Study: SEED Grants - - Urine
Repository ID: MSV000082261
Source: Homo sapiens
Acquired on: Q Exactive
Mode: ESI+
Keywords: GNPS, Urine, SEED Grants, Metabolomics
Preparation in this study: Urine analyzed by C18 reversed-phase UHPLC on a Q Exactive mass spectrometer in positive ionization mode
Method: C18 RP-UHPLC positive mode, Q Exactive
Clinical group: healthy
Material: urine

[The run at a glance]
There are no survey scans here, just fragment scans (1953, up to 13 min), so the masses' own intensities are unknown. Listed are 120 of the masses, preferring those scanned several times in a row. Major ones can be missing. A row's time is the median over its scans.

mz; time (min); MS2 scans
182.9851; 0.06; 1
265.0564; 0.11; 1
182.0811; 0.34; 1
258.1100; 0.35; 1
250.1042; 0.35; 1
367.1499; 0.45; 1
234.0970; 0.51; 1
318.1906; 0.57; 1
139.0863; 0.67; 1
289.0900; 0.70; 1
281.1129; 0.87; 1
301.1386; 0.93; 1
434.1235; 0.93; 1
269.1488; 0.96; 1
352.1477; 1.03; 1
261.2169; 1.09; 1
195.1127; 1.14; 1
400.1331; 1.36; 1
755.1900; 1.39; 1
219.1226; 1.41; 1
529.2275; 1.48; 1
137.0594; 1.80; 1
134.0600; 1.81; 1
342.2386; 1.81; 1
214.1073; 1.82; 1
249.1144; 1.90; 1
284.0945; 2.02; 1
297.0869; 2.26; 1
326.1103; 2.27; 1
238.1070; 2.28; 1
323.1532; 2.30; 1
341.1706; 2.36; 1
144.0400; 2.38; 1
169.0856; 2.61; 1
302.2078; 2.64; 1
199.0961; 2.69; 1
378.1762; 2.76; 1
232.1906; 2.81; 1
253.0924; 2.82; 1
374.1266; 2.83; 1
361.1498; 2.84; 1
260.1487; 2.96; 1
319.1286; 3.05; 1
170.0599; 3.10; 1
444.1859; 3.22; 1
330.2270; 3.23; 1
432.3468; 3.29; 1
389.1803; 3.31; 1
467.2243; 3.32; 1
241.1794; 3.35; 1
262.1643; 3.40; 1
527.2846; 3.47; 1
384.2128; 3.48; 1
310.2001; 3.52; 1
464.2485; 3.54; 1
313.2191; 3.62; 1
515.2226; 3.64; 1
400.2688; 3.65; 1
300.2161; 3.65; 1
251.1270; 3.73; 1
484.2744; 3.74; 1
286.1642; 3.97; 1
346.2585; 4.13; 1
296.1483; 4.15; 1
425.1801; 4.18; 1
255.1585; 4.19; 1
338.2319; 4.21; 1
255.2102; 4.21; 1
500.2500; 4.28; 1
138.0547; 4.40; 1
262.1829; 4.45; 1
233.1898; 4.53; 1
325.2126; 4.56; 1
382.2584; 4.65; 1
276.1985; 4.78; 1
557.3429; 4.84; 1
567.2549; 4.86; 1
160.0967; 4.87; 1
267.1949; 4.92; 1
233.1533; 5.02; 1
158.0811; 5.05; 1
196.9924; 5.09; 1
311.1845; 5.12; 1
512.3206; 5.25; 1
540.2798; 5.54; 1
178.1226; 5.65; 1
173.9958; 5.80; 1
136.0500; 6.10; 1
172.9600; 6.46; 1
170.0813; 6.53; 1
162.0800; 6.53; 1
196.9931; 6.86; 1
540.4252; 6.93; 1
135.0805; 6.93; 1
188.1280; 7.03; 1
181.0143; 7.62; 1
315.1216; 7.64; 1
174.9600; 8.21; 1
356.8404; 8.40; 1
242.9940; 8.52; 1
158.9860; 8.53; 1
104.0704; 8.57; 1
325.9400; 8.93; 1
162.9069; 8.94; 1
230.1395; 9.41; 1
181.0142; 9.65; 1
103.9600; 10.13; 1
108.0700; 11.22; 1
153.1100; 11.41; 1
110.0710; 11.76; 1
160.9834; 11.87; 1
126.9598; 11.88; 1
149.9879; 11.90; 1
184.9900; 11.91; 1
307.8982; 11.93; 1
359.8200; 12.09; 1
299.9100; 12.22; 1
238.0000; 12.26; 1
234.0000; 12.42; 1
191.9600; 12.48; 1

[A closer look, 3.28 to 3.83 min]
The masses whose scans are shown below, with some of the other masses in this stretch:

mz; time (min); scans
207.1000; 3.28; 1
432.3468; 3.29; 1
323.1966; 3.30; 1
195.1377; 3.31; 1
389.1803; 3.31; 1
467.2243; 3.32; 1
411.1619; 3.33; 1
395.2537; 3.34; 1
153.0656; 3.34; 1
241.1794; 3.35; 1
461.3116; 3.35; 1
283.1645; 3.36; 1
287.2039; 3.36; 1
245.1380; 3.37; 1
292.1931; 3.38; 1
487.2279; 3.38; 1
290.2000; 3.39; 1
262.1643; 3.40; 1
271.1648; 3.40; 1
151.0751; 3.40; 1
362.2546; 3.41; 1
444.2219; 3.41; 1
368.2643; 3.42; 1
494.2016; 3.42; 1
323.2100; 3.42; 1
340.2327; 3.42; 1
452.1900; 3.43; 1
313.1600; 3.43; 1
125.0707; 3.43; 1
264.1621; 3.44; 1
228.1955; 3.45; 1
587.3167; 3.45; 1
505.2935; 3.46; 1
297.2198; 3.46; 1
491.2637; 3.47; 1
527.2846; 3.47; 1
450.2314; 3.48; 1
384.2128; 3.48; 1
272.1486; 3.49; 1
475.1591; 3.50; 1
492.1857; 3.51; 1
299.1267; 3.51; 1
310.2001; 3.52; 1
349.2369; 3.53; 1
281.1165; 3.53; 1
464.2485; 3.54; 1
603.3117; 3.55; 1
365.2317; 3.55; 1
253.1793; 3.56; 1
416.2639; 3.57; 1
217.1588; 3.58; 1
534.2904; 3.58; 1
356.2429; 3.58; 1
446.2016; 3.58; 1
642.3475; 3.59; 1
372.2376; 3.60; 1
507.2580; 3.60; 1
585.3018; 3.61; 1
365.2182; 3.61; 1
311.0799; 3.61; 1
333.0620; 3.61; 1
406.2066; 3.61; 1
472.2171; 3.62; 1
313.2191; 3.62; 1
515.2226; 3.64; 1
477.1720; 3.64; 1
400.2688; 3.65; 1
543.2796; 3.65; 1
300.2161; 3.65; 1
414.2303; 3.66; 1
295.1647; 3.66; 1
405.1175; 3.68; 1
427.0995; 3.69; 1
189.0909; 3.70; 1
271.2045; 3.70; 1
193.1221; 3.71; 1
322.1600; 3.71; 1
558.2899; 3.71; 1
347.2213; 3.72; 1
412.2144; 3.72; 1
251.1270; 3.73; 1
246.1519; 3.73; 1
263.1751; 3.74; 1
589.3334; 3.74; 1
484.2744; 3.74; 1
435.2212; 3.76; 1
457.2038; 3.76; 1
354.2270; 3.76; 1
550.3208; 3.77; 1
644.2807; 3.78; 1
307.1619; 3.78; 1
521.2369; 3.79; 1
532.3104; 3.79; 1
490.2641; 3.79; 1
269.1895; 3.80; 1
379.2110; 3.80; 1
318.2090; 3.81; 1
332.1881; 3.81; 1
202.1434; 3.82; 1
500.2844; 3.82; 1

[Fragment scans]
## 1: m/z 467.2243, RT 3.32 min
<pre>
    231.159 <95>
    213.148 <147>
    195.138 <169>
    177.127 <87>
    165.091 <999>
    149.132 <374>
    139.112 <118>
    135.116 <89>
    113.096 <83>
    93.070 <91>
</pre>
Ion formula probably C19H35N2O11+.
Annotated peaks: 231.159: C12H23O4+; 213.148: C12H21O3+; 195.138: C12H19O2+; 177.127: C12H17O+; 165.091: C10H13O2+; 149.132: C11H17+; 139.112: C9H15O+; 135.116: C10H15+; 113.096: C7H13O+; 93.070: C7H9+

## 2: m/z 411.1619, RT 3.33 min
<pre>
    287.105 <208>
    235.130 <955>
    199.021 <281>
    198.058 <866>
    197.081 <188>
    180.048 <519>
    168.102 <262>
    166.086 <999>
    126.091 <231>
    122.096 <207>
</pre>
The ion is C18H28NaO9+. This scan alone may not settle the call. Some main peaks are unassigned, so the spectrum may be mixed.

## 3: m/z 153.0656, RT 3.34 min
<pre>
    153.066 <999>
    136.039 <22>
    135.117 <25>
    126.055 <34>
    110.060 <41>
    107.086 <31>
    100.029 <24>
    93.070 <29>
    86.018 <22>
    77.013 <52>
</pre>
Likely N1-Methyl-2-pyridone-5-carboxamide, Cn1cc(C(N)=O)ccc1=O (C7H8N2O2, [M+H]+).
Annotated peaks: 153.066: C7H9N2O2+ precursor; 136.039: C7H6NO2+ (NH3 lost); 126.055: C6H8NO2+ (HCN lost); 110.060: C6H8NO+ (HNCO lost); 77.013: C4HN2+ (C3H8O2 lost)
Candidates for C7H8N2O2 [M+H]+, with the chance of each: N1-Methyl-2-pyridone-5-carboxamide, Cn1cc(C(N)=O)ccc1=O: 82%; something else: 18%

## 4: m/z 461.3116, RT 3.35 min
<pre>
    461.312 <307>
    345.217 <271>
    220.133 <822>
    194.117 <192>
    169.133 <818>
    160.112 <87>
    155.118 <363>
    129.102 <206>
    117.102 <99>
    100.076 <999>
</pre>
Tentative formulas, best first: C25H41N4O4+ 0.23. Low-mass fragments fit 160.112 C11H14N+, 155.118 C8H15N2O+, 129.102 C6H13N2O+, 117.102 C5H13N2O+, 100.076 C5H10NO+.

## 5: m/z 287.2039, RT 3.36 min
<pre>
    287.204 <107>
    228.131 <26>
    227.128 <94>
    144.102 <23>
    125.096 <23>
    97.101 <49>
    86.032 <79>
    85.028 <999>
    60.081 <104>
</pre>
Ion formula probably C15H28NO4+. Likely class: Fatty Acyls. What was isolated is the M+1 isotope of that ion.

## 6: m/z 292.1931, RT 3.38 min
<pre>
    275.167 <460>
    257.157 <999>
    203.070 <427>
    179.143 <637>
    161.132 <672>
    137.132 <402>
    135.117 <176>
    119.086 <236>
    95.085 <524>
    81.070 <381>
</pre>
Likely formula C14H26O3S ([M+NH4]+, ion C14H30NO3S+). This scan alone may not settle the call.
Annotated peaks: 275.167: C14H27O3S+ (NH3 lost); 257.157: C14H25O2S+ (H2O + NH3 lost); 179.143: C12H19O+; 161.132: C12H17+; 137.132: C10H17+; 135.117: C10H15+; 119.086: C9H11+; 95.085: C7H11+; 81.070: C6H9+

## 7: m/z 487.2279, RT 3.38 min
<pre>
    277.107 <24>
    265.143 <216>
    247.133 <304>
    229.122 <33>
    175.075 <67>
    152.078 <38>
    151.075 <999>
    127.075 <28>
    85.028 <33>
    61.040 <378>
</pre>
Ion formula probably C22H35N2O10+. This ion alone may not settle the call.
Annotated peaks: 265.143: C15H21O4+; 247.133: C15H19O3+; 175.075: C11H11O2+; 151.075: C9H11O2+

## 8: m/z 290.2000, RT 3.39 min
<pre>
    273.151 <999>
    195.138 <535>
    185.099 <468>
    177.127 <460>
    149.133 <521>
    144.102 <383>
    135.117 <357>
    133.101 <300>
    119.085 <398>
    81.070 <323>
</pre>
Low-mass fragments fit 81.070 C6H9+.

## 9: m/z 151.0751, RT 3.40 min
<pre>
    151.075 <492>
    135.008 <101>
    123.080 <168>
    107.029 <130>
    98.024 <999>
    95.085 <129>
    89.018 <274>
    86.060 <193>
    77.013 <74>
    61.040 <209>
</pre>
The ion is C9H11O2+. Some main peaks are unassigned, so the spectrum may be mixed.

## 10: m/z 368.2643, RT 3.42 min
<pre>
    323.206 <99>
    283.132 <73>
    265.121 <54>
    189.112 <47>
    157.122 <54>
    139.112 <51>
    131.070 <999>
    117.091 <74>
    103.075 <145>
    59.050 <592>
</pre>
Tentative formulas, best first: C17H38NO7+ 0.31. Low-mass fragments fit 157.122 C9H17O2+, 139.112 C9H15O+, 131.070 C6H11O3+, 103.075 C5H11O2+, 59.050 C3H7O+.

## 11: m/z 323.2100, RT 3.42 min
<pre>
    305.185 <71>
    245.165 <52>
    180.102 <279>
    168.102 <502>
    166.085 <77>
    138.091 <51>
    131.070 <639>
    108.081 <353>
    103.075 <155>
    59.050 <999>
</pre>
Low-mass fragments fit 131.070 C6H11O3+, 108.081 C7H10N+, 103.075 C5H11O2+, 59.050 C3H7O+.

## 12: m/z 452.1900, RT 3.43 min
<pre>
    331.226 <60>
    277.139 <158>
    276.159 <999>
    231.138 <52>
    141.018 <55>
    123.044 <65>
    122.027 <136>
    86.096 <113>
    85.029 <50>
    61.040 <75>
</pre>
Likely formula C22H29NO9 ([M+H]+, ion C22H30NO9+).
Annotated peaks: 276.159: C16H22NO3+; 231.138: C15H19O2+; 141.018: C6H5O4+; 123.044: C7H7O2+; 86.096: C5H12N+; 85.029: C4H5O2+

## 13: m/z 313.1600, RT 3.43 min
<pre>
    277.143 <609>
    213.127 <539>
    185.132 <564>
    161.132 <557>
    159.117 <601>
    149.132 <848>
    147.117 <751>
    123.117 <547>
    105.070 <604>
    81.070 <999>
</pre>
Low-mass fragments fit 159.117 C12H15+, 149.132 C11H17+, 147.117 C11H15+, 123.117 C9H15+, 105.070 C8H9+, 81.070 C6H9+.

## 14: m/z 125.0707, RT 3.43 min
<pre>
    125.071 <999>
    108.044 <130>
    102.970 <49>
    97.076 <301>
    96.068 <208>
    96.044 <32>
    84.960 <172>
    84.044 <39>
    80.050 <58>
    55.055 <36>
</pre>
Likely formula C6H8N2O ([M+H]+, ion C6H9N2O+).
Annotated peaks: 125.071: C6H9N2O+ precursor; 108.044: C6H6NO+ (NH3 lost); 97.076: C5H9N2+ (CO lost); 96.044: C5H6NO+ (CH3N lost); 84.044: C4H6NO+ (C2H3N lost); 80.050: C5H6N+ (CH3NO lost); 55.055: C4H7+ (C2H2N2O lost)

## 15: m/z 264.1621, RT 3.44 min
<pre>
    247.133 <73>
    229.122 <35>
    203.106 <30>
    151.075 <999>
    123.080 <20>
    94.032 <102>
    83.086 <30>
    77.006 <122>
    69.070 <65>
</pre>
Tentative formulas, best first: C12H26NO3S+ 0.33. Low-mass fragments fit 69.070 C5H9+.

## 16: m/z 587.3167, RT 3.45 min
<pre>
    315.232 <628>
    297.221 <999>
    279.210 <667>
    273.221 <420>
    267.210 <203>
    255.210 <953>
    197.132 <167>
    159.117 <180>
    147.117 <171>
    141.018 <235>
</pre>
Tentative formulas, best first: C28H47N2O11+ 0.27. Low-mass fragments fit 159.117 C12H15+, 147.117 C11H15+.

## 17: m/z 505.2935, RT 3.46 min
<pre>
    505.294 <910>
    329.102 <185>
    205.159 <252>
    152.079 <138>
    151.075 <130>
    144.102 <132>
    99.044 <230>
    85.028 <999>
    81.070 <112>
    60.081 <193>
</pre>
Tentative formulas, best first: C24H45N2O7S+ 0.16. Low-mass fragments fit 144.102 C7H14NO2+, 99.044 C5H7O2+, 85.028 C4H5O2+, 81.070 C6H9+, 60.081 C3H10N+.

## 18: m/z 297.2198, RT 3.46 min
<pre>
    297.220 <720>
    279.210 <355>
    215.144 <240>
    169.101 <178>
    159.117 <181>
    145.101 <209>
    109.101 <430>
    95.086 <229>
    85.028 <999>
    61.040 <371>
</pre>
The ion is C21H29O+.
Annotated peaks: 297.220: C21H29O+ precursor; 279.210: C21H27+ (H2O lost); 215.144: C15H19O+ (C6H10 lost); 169.101: C13H13+; 159.117: C12H15+; 145.101: C11H13+; 109.101: C8H13+; 95.086: C7H11+

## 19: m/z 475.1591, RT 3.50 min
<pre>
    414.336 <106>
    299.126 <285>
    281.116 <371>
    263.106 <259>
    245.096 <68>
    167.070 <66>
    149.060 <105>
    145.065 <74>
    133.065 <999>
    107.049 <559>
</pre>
Likely formula C24H26O10 ([M+H]+, ion C24H27O10+). Likely class: Lignan glycosides.
Annotated peaks: 299.126: C18H19O4+; 281.116: C18H17O3+; 263.106: C18H15O2+; 245.096: C18H13O+; 167.070: C9H11O3+; 149.060: C9H9O2+; 145.065: C10H9O+; 133.065: C9H9O+; 107.049: C7H7O+
Candidates for C24H26O10 [M+H]+, with the chance of each: Enterolactone 3''-glucuronide, O=C1OCC(Cc2cccc(OC3OC(C(=O)O)C(O)C(O)C3O)c2)C1Cc1cccc(O)c1: 36%; Enterolactone 3'-glucuronide, O=C1OCC(Cc2cccc(O)c2)C1Cc1cccc(OC2OC(C(=O)O)C(O)C(O)C2O)c1: 32%; something else: 32%

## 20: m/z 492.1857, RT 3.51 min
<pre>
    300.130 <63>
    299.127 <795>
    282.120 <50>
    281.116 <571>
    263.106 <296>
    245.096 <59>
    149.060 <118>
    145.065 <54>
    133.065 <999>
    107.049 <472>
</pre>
Elutes with scan 19, and the two masses fit one molecule, C24H26O10, as [M+H]+ there and [M+NH4]+ here. [M+NH4]+ of C24H26O10; a weak lead is Enterolactone 3''-glucuronide, O=C1OCC(Cc2cccc(OC3OC(C(=O)O)C(O)C(O)C3O)c2)C1Cc1cccc(O)c1 or something close to it. Likely class: Lignan glycosides.
Annotated peaks: 299.127: C18H19O4+; 281.116: C18H17O3+; 263.106: C18H15O2+; 245.096: C18H13O+; 149.060: C9H9O2+; 145.065: C10H9O+; 133.065: C9H9O+; 107.049: C7H7O+
Candidates for C24H26O10 [M+NH4]+, with the chance of each: Enterolactone 3''-glucuronide, O=C1OCC(Cc2cccc(OC3OC(C(=O)O)C(O)C(O)C3O)c2)C1Cc1cccc(O)c1: 26%; Enterolactone 3'-glucuronide, O=C1OCC(Cc2cccc(O)c2)C1Cc1cccc(OC2OC(C(=O)O)C(O)C(O)C2O)c1: 24%; something else: 50%

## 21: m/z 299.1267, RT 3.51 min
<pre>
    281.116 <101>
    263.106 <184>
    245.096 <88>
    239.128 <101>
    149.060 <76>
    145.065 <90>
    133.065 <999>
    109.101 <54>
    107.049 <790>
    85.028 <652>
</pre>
Formula C18H18O4, ion [M+H]+. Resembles Enterolactone (O=C1OCC(Cc2cccc(O)c2)C1Cc1cccc(O)c1) but not peak for peak; possibly an isomer. (Furanoid lignans).
Annotated peaks: 281.116: C18H17O3+ (H2O lost); 263.106: C18H15O2+ (2 H2O lost); 245.096: C18H13O+ (3 H2O lost); 149.060: C9H9O2+; 145.065: C10H9O+; 133.065: C9H9O+; 107.049: C7H7O+

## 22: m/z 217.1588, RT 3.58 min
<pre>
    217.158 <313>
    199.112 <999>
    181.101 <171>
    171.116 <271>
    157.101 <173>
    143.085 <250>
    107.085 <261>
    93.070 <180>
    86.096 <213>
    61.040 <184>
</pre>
Losses from the precursor: C2H6O to 171.116. Low-mass fragments fit 171.116 C13H15+, 157.101 C12H13+, 143.085 C11H11+, 107.085 C8H11+, 93.070 C7H9+.

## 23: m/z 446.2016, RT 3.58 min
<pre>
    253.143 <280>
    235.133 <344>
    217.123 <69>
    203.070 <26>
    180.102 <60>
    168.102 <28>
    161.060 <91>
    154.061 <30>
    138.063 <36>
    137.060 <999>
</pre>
Likely formula C20H28O10 ([M+NH4]+, ion C20H32NO10+).
Annotated peaks: 253.143: C14H21O4+; 235.133: C14H19O3+; 217.123: C14H17O2+; 180.102: C10H14NO2+; 161.060: C10H9O2+; 137.060: C8H9O2+

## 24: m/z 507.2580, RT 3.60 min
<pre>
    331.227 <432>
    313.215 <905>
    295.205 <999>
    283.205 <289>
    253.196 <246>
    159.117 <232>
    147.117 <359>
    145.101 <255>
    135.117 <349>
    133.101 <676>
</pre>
The ion is C27H39O9+. Likely class: Steroids and steroid derivatives.
Annotated peaks: 331.227: C21H31O3+; 313.215: C21H29O2+; 295.205: C21H27O+; 283.205: C20H27O+; 253.196: C19H25+; 159.117: C12H15+; 147.117: C11H15+; 145.101: C11H13+; 135.117: C10H15+; 133.101: C10H13+

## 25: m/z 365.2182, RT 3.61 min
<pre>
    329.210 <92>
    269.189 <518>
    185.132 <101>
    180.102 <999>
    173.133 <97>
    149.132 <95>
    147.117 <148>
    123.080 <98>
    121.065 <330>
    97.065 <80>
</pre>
Tentative formulas, best first: C18H29N4O4+ 0.17. Low-mass fragments fit 173.133 C13H17+, 149.132 C11H17+, 147.117 C11H15+, 121.065 C8H9O+.

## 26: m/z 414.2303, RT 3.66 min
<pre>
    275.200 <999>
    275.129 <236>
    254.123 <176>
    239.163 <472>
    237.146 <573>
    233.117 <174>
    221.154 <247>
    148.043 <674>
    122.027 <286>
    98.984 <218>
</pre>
Ion formula probably C21H36NO5S+.
Annotated peaks: 275.200: C18H27O2+; 239.163: C14H23O3+; 233.117: C14H17O3+; 221.154: C14H21O2+; 148.043: C5H10NO2S+; 122.027: C3H8NO2S+

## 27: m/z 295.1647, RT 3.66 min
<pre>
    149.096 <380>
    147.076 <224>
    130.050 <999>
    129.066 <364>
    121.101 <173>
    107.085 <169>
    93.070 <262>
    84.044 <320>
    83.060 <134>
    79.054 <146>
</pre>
Likely formula C15H22N2O4 ([M+H]+, ion C15H23N2O4+). Likely class: Carboxylic acids and derivatives.
Annotated peaks: 149.096: C10H13O+; 147.076: C5H11N2O3+; 130.050: C5H8NO3+; 129.066: C5H9N2O2+; 121.101: C9H13+; 107.085: C8H11+; 93.070: C7H9+; 84.044: C4H6NO+; 83.060: C4H7N2+; 79.054: C6H7+

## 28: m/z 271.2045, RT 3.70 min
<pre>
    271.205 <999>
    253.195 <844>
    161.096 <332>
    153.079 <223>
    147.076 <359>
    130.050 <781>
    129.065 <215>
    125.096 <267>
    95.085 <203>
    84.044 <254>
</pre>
The ion is C19H27O+. Likely class: Steroids and steroid derivatives.
Annotated peaks: 271.205: C19H27O+ precursor; 253.195: C19H25+ (H2O lost); 161.096: C11H13O+; 125.096: C8H13O+; 95.085: C7H11+

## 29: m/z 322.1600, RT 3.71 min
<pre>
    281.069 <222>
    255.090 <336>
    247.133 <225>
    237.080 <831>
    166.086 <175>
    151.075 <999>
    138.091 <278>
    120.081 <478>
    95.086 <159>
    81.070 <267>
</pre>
Low-mass fragments fit 120.081 C8H10N+, 95.086 C7H11+, 81.070 C6H9+.

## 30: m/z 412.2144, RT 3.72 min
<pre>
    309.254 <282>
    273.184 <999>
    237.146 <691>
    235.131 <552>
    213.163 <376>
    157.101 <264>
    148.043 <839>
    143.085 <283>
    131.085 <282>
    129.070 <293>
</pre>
Likely formula C21H33NO5S ([M+H]+, ion C21H34NO5S+).
Annotated peaks: 273.184: C18H25O2+; 213.163: C16H21+; 157.101: C12H13+; 148.043: C5H10NO2S+; 143.085: C11H11+; 131.085: C10H11+; 129.070: C10H9+

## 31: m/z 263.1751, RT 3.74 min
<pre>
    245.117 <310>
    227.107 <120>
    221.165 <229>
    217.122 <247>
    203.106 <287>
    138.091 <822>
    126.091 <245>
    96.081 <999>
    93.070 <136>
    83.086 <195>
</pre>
Ion formula probably C15H23N2O2+.
Annotated peaks: 221.165: C13H21N2O+ (C2H2O lost); 217.122: C14H17O2+ (CH6N2 lost); 203.106: C13H15O2+ (C2H8N2 lost); 138.091: C8H12NO+; 126.091: C7H12NO+; 96.081: C6H10N+; 93.070: C7H9+; 83.086: C6H11+

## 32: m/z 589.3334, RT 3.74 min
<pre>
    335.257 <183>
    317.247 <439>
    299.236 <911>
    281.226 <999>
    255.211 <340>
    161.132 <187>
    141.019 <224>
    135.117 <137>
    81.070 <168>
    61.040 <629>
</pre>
Tentative formulas, best first: C28H49N2O11+ 0.15. Low-mass fragments fit 161.132 C12H17+, 141.019 C6H5O4+, 135.117 C10H15+, 81.070 C6H9+.

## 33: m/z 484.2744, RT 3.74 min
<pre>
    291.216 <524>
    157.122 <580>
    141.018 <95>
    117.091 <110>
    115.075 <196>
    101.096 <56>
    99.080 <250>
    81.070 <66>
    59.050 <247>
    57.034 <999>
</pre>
Likely formula C21H38O11 ([M+NH4]+, ion C21H42NO11+). Likely class: Organooxygen compounds.
Annotated peaks: 291.216: C15H31O5+; 157.122: C9H17O2+; 141.018: C6H5O4+; 117.091: C6H13O2+; 115.075: C6H11O2+; 101.096: C6H13O+; 99.080: C6H11O+; 81.070: C6H9+; 59.050: C3H7O+; 57.034: C3H5O+

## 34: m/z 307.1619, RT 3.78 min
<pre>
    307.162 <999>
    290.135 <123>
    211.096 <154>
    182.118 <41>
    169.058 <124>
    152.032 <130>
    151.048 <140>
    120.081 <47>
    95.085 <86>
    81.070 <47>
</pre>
Likely formula C14H24N2O4 ([M+Na]+, ion C14H24N2NaO4+). Likely class: Carboxylic acids and derivatives.
Annotated peaks: 307.162: C14H24N2NaO4+ precursor; 290.135: C14H21NNaO4+ (NH3 lost); 211.096: C11H15O4+ (C3H9N2Na lost); 182.118: C10H16NO2+; 169.058: C5H10N2NaO3+; 152.032: C5H7NNaO3+; 151.048: C5H8N2NaO2+; 120.081: C8H10N+; 95.085: C7H11+; 81.070: C6H9+

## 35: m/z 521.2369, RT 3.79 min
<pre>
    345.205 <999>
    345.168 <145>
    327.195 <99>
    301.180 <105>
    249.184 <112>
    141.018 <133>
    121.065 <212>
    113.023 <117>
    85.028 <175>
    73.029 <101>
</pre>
Likely formula C27H36O10 ([M+H]+, ion C27H37O10+). Likely class: Steroids and steroid derivatives.
Annotated peaks: 345.205: C21H29O4+; 345.168: C20H25O5+; 327.195: C21H27O3+; 301.180: C19H25O3+; 249.184: C16H25O2+; 141.018: C6H5O4+; 121.065: C8H9O+; 113.023: C5H5O3+; 85.028: C4H5O2+; 73.029: C3H5O2+
Candidates for C27H36O10 [M+H]+, with the chance of each: CC12CCC(=O)C=C1CCC1C2C(=O)CC2(C)C(C(=O)COC3OC(C(=O)O)C(O)C(O)C3O)CCC12 (in silico): 9%; CC12CCC(=O)C=C1C(=O)CC1C2CCC2(C)C(C(=O)COC3OC(C(=O)O)C(O)C(O)C3O)CCC12: 3%; CC12CCC(=O)C=C1CCC1C2C(=O)CC2(C)C(C(=O)COC(=O)C(O)C(O)C(O)C(O)C=O)CCC12 (in silico): 3%; something else: 85%

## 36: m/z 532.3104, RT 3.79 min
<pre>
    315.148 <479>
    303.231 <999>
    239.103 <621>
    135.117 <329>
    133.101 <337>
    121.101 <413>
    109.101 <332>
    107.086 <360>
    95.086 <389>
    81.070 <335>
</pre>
Ion formula probably C26H46NO10+.
Annotated peaks: 303.231: C20H31O2+; 135.117: C10H15+; 133.101: C10H13+; 121.101: C9H13+; 109.101: C8H13+; 107.086: C8H11+; 95.086: C7H11+; 81.070: C6H9+

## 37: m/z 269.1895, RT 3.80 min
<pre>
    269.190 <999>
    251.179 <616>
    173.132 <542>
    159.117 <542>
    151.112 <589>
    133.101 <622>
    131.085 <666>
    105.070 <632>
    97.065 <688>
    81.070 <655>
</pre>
The ion is C19H25O+.
Annotated peaks: 269.190: C19H25O+ precursor; 251.179: C19H23+ (H2O lost); 173.132: C13H17+ (C6H8O lost); 159.117: C12H15+; 151.112: C10H15O+; 133.101: C10H13+; 131.085: C10H11+; 105.070: C8H9+; 97.065: C6H9O+; 81.070: C6H9+

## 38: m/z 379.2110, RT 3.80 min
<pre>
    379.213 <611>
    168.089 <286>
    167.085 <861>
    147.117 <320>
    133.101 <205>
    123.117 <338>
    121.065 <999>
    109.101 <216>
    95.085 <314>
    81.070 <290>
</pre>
The ion is C21H31O6+.
Annotated peaks: 379.213: C21H31O6+ precursor; 167.085: C13H11+; 147.117: C11H15+; 133.101: C10H13+; 123.117: C9H15+; 121.065: C8H9O+; 109.101: C8H13+; 95.085: C7H11+; 81.070: C6H9+

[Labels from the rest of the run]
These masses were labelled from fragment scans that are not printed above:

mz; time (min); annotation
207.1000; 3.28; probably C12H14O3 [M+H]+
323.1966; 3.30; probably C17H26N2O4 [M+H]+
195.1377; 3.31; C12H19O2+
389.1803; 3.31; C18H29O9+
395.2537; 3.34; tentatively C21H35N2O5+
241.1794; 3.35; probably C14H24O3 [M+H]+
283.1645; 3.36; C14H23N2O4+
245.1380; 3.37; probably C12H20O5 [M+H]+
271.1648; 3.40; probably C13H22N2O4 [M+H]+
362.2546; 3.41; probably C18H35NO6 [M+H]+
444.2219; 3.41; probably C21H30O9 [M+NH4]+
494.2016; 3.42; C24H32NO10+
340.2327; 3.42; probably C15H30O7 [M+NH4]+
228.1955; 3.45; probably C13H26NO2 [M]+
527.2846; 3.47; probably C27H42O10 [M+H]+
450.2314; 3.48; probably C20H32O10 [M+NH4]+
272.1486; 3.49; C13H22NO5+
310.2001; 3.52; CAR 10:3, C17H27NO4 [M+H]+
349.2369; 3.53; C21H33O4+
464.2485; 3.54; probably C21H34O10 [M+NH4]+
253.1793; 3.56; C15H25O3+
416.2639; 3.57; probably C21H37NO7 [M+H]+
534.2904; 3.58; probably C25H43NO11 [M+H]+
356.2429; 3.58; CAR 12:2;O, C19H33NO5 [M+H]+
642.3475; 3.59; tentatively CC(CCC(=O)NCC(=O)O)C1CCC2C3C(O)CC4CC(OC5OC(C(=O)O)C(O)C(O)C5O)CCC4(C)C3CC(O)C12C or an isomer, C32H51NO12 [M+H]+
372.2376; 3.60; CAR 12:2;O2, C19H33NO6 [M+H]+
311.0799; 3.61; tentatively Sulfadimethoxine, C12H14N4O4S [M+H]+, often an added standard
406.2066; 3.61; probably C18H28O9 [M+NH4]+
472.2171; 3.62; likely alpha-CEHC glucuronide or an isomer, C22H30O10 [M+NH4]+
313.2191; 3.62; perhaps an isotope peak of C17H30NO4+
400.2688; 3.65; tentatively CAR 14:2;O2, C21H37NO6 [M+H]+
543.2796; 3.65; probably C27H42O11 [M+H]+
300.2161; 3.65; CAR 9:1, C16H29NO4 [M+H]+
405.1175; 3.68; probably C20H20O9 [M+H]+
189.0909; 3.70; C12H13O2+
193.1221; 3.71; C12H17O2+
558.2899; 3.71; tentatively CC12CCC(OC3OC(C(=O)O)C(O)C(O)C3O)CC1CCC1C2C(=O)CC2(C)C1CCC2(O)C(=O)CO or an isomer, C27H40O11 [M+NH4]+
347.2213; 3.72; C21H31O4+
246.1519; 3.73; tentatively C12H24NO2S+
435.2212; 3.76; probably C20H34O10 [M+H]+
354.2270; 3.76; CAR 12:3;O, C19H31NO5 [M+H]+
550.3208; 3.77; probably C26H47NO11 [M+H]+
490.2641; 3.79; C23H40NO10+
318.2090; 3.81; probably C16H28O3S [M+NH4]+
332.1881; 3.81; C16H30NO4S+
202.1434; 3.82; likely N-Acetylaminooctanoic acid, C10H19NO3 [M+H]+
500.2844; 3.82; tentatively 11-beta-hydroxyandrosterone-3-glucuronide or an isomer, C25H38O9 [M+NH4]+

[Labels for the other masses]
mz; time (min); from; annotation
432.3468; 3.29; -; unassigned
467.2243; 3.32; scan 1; tentatively C19H35N2O11+
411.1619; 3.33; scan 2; probably C18H28NaO9+ (the spectrum may be mixed)
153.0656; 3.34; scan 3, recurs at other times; likely N1-Methyl-2-pyridone-5-carboxamide, C7H8N2O2 [M+H]+ (perhaps background, or a peak's tail)
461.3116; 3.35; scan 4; unassigned
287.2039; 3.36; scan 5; perhaps an isotope peak of C15H28NO4+
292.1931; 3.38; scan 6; probably C14H26O3S [M+NH4]+
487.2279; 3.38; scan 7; tentatively C22H35N2O10+
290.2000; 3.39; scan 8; unassigned
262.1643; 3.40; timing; probably [M+NH4]+ of the molecule that gives 245.1380 (C12H20O5)
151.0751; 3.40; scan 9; probably C9H11O2+ (the spectrum may be mixed)
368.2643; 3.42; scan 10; unassigned
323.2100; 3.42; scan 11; unassigned
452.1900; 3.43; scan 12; probably C22H29NO9 [M+H]+
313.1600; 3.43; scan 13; unassigned
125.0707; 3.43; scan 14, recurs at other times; probably C6H8N2O [M+H]+ (perhaps background, or a peak's tail)
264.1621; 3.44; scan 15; unassigned
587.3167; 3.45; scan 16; unassigned
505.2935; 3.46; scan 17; unassigned
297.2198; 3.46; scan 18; C21H29O+
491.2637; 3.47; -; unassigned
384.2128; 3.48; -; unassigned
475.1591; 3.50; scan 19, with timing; probably [M+H]+ of the molecule that gives 492.1857 (tentatively Enterolactone 3''-glucuronide or an isomer)
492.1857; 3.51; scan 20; tentatively Enterolactone 3''-glucuronide or an isomer, C24H26O10 [M+NH4]+
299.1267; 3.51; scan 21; tentatively Enterolactone or an isomer, C18H18O4 [M+H]+
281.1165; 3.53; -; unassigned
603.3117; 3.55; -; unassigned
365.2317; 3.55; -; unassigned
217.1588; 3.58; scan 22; unassigned
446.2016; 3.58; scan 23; probably C20H28O10 [M+NH4]+
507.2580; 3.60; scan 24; C27H39O9+
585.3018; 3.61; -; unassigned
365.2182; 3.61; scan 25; unassigned
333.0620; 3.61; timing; probably [M+Na]+ of the molecule that gives 311.0799 (tentatively Sulfadimethoxine), often an added standard
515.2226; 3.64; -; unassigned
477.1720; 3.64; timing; probably [M+Na]+ of the molecule that gives 472.2171 (likely alpha-CEHC glucuronide or an isomer)
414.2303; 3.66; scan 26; tentatively C21H36NO5S+
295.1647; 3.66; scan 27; probably C15H22N2O4 [M+H]+
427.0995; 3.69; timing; probably [M+Na]+ of the molecule that gives 405.1175 (C20H20O9)
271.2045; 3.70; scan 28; C19H27O+
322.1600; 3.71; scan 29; unassigned
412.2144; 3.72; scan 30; probably C21H33NO5S [M+H]+
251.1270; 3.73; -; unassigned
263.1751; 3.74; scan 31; tentatively C15H23N2O2+
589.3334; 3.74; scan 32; unassigned
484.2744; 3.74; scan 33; probably C21H38O11 [M+NH4]+
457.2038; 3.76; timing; probably [M+Na]+ of the molecule that gives 435.2212 (C20H34O10)
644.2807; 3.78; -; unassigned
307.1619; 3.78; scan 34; probably C14H24N2O4 [M+Na]+
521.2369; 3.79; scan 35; probably C27H36O10 [M+H]+
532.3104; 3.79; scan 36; tentatively C26H46NO10+
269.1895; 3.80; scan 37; C19H25O+
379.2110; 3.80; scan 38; C21H31O6+

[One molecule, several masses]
- At 3.37 min, 2 masses probably come from one molecule, C12H20O5: 245.1380 [M+H]+ and 262.1643 [M+NH4]+.
- At 3.51 min, 2 masses probably come from one molecule, tentatively Enterolactone 3''-glucuronide or an isomer (C24H26O10): 492.1857 [M+NH4]+ and 475.1591 [M+H]+.
- At 3.61 min, 2 masses probably come from one molecule, tentatively Sulfadimethoxine (C12H14N4O4S), often an added standard: 311.0799 [M+H]+ and 333.0620 [M+Na]+.
- At 3.62 min, 2 masses probably come from one molecule, likely alpha-CEHC glucuronide or an isomer (C22H30O10): 472.2171 [M+NH4]+ and 477.1720 [M+Na]+.
- At 3.68 min, 2 masses probably come from one molecule, C20H20O9: 405.1175 [M+H]+ and 427.0995 [M+Na]+.
- At 3.76 min, 2 masses probably come from one molecule, C20H34O10: 435.2212 [M+H]+ and 457.2038 [M+Na]+.